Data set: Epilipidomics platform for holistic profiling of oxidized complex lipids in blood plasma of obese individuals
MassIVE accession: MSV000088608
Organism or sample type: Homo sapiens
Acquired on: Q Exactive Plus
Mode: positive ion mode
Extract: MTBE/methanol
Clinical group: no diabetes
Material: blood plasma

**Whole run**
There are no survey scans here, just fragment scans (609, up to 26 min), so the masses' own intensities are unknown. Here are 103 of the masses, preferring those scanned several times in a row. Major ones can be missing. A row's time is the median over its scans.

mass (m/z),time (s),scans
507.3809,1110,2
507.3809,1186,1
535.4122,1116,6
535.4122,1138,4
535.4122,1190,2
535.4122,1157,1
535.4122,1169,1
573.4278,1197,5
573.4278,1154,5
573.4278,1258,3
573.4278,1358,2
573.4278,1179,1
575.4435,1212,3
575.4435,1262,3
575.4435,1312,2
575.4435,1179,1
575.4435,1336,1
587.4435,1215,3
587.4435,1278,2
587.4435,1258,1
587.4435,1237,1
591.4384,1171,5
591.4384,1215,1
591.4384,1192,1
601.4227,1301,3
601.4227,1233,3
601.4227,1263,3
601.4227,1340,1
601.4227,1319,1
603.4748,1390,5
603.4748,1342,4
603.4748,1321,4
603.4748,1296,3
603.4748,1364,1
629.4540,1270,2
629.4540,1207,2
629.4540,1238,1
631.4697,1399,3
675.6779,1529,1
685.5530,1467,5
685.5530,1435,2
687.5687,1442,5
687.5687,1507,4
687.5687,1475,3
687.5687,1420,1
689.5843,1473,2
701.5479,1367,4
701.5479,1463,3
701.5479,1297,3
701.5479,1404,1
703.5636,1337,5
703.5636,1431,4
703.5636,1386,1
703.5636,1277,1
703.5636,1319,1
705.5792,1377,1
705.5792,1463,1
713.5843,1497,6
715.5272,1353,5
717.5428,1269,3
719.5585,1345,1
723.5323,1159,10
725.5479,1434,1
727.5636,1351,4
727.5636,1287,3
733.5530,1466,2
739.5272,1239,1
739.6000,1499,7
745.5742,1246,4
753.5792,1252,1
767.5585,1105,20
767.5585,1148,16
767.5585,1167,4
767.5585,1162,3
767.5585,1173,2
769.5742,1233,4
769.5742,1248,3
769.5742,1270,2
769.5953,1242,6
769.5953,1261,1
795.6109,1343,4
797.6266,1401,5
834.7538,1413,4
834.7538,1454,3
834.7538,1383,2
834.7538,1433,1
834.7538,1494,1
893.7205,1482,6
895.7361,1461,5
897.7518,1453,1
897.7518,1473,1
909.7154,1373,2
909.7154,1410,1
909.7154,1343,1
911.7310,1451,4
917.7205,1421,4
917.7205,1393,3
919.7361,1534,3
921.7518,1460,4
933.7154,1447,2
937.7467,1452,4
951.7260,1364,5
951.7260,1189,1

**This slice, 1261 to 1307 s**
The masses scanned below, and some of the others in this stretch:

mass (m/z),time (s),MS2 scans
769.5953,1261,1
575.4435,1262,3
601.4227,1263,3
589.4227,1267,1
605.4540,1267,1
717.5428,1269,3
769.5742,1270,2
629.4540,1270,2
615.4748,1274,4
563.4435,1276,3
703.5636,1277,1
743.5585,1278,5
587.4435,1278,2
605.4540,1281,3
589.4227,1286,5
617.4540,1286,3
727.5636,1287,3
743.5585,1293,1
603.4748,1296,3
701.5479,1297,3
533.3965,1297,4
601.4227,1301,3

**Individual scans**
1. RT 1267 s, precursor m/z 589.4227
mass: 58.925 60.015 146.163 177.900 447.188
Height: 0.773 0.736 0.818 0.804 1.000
Ion formula probably C32H62O7P+. This scan alone may not settle the call.

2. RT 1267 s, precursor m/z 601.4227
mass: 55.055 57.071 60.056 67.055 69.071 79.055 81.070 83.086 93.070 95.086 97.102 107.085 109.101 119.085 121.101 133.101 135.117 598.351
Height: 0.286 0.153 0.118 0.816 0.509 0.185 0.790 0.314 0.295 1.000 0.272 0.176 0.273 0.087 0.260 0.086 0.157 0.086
Fragments with one fitting formula: 121.101 C9H13+, 109.101 C8H13+, 97.102 C7H13+, 95.086 C7H11+, 93.070 C7H9+, 83.086 C6H11+, 81.070 C6H9+, 79.055 C6H7+, 69.071 C5H9+.

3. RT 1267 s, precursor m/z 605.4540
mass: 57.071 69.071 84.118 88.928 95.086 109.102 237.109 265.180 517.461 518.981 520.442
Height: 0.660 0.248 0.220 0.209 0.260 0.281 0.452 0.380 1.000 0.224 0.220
Fragments with one fitting formula: 109.102 C8H13+, 95.086 C7H11+, 69.071 C5H9+.

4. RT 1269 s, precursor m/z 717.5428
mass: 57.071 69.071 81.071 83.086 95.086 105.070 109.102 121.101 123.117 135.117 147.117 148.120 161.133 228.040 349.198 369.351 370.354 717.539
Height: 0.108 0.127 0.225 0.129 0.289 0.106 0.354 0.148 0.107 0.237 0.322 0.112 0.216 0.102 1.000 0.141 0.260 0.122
Fragments with one fitting formula: 135.117 C10H15+, 123.117 C9H15+, 109.102 C8H13+, 105.070 C8H9+, 95.086 C7H11+, 83.086 C6H11+, 81.071 C6H9+, 57.071 C4H9+.

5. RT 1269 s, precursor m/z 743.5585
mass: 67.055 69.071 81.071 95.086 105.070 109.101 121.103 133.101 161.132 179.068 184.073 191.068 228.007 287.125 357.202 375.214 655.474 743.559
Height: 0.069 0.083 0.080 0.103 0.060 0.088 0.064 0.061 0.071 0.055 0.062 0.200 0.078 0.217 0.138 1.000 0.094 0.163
Ion formula probably C47H76NaO5+.

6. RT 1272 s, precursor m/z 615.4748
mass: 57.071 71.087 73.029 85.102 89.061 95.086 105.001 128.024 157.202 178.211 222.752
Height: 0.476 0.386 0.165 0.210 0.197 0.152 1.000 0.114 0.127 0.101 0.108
Fragments with one fitting formula: 95.086 C7H11+, 85.102 C6H13+, 73.029 C3H5O2+.

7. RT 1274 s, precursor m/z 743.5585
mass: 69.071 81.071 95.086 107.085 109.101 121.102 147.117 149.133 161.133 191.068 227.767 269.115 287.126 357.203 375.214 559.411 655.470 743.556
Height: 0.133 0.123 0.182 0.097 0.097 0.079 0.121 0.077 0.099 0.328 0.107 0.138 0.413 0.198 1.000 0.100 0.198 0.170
Ion formula probably C47H76NaO5+.

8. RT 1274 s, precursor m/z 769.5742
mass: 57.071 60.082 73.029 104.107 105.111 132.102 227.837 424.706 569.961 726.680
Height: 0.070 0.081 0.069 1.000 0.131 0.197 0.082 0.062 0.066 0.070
Fragments with one fitting formula: 132.102 C6H14NO2+, 104.107 C5H14NO+. Often a marker: 104.107 (choline); isomers are possible.

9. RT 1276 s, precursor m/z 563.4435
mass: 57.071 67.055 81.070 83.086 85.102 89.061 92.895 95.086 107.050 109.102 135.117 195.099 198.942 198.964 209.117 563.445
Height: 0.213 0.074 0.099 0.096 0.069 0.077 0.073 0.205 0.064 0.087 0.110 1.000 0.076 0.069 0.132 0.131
Ion formula probably C36H60NaO3+.
Annotated peaks:
  563.445 C36H60NaO3+ precursor
  209.117 C12H17O3+
  195.099 C9H16NaO3+
  135.117 C10H15+
  109.102 C8H13+
  107.050 C7H7O+
  95.086 C7H11+
  85.102 C6H13+
  83.086 C6H11+
  81.070 C6H9+
  67.055 C5H7+
  57.071 C4H9+
Ranked candidates for C36H60O3 [M+Na]+:
  33% CC(C)CCCC(C)C1CCC2C3CC=C4CC(OC(=O)CCCCCCCC=O)CCC4(C)C3CCC12C
  7% CC(=O)CCCCCCC(=O)OC1CCC2(C)C(=CCC3C2CCC2(C)C(C(C)CCCC(C)C)CCC32)C1
  60% something else

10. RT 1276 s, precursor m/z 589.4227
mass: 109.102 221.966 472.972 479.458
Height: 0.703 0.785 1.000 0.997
Ion formula probably C32H62O7P+.

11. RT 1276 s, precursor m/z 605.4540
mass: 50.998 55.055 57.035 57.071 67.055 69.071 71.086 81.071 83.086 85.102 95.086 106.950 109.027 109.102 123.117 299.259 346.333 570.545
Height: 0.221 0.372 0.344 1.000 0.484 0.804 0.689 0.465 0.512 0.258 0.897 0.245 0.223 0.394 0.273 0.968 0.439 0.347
Fragments with one fitting formula: 123.117 C9H15+, 109.102 C8H13+, 95.086 C7H11+, 85.102 C6H13+, 83.086 C6H11+, 81.071 C6H9+.

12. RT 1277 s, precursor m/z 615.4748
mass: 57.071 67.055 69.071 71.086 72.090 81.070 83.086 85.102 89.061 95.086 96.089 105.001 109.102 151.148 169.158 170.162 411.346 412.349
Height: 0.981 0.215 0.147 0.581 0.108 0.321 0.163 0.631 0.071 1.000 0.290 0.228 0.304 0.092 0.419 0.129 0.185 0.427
Fragments with one fitting formula: 151.148 C11H19+, 109.102 C8H13+, 95.086 C7H11+, 89.061 C4H9O2+, 85.102 C6H13+, 83.086 C6H11+, 81.070 C6H9+.

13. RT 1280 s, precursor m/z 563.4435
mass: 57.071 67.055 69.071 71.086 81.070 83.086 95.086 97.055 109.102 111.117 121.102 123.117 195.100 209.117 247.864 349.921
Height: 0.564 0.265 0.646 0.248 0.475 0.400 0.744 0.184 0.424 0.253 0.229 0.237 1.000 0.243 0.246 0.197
C36H60NaO3+; most likely C36H60O3 as [M+Na]+. No structure assigned. Class: Steroids and steroid derivatives. This scan alone may not settle the call.
Annotated peaks:
  209.117 C10H18NaO3+
  195.100 C9H16NaO3+
  123.117 C9H15+
  121.102 C9H13+
  111.117 C8H15+
  109.102 C8H13+
  95.086 C7H11+
  83.086 C6H11+
  81.070 C6H9+
  71.086 C5H11+
  69.071 C5H9+
  67.055 C5H7+
  57.071 C4H9+
Ranked candidates for C36H60O3 [M+Na]+:
  12% CC(=O)CCCCCCC(=O)OC1CCC2(C)C(=CCC3C2CCC2(C)C(C(C)CCCC(C)C)CCC32)C1
  11% CC(C)CCCC(C)C1CCC2C3CC=C4CC(OC(=O)CCCCCCCC=O)CCC4(C)C3CCC12C
  77% something else

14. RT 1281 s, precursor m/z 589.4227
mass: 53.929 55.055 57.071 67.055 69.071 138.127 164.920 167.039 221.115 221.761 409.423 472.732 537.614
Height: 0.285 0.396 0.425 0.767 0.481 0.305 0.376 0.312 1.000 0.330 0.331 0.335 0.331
Ion formula probably C32H62O7P+. This scan alone may not settle the call.

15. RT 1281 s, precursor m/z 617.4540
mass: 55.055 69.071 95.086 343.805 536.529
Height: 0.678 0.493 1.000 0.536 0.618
Tentatively the lipid PA 31:0 (C34H67O8P, [M+H-H2O]+).
Annotated peaks:
  95.086 C7H11+
  69.071 C5H9+
  55.055 C4H7+

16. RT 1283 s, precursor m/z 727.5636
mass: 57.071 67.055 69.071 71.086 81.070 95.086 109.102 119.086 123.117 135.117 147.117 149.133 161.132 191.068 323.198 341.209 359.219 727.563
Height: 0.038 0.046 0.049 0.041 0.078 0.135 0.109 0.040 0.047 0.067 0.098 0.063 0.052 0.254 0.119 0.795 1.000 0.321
Ion formula probably C47H76NaO4+.

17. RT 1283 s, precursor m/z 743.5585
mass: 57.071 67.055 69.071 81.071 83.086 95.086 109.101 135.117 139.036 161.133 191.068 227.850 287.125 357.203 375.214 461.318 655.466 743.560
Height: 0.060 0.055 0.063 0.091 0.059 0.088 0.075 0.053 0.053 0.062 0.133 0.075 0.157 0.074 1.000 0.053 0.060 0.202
Ion formula probably C47H76NaO5+.

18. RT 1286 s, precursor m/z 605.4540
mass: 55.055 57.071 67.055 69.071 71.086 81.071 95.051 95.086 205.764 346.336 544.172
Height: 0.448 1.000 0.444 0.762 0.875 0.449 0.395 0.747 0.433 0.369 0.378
Ion formula probably C33H66O7P+. This ion alone may not settle the call.
Annotated peaks:
  95.086 C7H11+
  81.071 C6H9+
  71.086 C5H11+
  69.071 C5H9+
  67.055 C5H7+
  57.071 C4H9+
  55.055 C4H7+

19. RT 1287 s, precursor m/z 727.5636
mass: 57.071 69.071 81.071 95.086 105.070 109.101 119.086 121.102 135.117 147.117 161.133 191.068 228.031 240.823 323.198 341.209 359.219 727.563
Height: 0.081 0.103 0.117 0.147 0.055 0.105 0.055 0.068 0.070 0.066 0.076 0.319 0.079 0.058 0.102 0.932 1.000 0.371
Ion formula probably C47H76NaO4+.

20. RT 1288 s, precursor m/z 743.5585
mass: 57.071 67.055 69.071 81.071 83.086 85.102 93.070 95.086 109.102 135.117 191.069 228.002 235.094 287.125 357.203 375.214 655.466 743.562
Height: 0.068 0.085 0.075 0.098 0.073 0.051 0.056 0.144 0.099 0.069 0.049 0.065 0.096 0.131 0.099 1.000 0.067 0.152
Fragments with one fitting formula: 109.102 C8H13+, 95.086 C7H11+, 93.070 C7H9+, 85.102 C6H13+.

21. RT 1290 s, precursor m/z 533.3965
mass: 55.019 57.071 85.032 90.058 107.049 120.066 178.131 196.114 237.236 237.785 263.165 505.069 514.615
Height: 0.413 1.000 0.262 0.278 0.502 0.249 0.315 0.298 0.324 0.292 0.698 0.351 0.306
Fragments with one fitting formula: 120.066 C4H10NO3+, 107.049 C7H7O+.

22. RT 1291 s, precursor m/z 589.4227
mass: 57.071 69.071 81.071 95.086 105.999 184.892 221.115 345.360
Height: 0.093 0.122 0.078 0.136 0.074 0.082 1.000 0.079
Ion formula probably C32H62O7P+. This scan alone may not settle the call. Some main peaks are unassigned, so the spectrum may be mixed.

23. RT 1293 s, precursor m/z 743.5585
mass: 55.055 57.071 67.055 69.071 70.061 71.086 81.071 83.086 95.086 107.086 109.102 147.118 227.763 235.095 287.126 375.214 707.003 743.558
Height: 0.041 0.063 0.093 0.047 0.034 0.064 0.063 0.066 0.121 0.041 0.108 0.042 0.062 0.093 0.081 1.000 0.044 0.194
Fragments with one fitting formula: 109.102 C8H13+, 95.086 C7H11+, 83.086 C6H11+, 81.071 C6H9+.

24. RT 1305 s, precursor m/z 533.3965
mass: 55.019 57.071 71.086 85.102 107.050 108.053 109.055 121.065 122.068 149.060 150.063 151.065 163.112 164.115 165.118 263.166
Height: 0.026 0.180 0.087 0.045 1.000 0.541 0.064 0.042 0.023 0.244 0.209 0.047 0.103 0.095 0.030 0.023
Fragments with one fitting formula: 107.050 C7H7O+, 71.086 C5H11+.

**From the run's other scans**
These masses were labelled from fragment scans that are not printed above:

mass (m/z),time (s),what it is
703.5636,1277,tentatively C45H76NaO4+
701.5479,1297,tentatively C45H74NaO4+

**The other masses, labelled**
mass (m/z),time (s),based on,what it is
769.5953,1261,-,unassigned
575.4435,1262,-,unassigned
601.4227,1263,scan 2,unassigned
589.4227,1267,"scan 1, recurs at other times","tentatively C32H62O7P+ (perhaps background, or a peak's tail)"
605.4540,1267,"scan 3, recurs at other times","unassigned (perhaps background, or a peak's tail)"
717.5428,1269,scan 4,unassigned
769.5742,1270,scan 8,unassigned
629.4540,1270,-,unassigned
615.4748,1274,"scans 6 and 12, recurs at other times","unassigned (perhaps background, or a peak's tail)"
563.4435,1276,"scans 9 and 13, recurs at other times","probably C36H60O3 [M+Na]+ (perhaps background, or a peak's tail)"
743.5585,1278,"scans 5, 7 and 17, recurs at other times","tentatively C47H76NaO5+ (perhaps background, or a peak's tail)"
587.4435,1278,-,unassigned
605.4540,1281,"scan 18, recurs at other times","tentatively C33H66O7P+ (perhaps background, or a peak's tail)"
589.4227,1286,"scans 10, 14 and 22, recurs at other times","tentatively C32H62O7P+ (perhaps background, or a peak's tail)"
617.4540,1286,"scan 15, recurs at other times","tentatively PA 31:0, C34H67O8P [M+H-H2O]+ (perhaps background, or a peak's tail)"
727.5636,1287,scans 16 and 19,tentatively C47H76NaO4+
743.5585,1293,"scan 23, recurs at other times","unassigned (perhaps background, or a peak's tail)"
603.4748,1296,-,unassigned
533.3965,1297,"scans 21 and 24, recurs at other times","unassigned (perhaps background, or a peak's tail)"
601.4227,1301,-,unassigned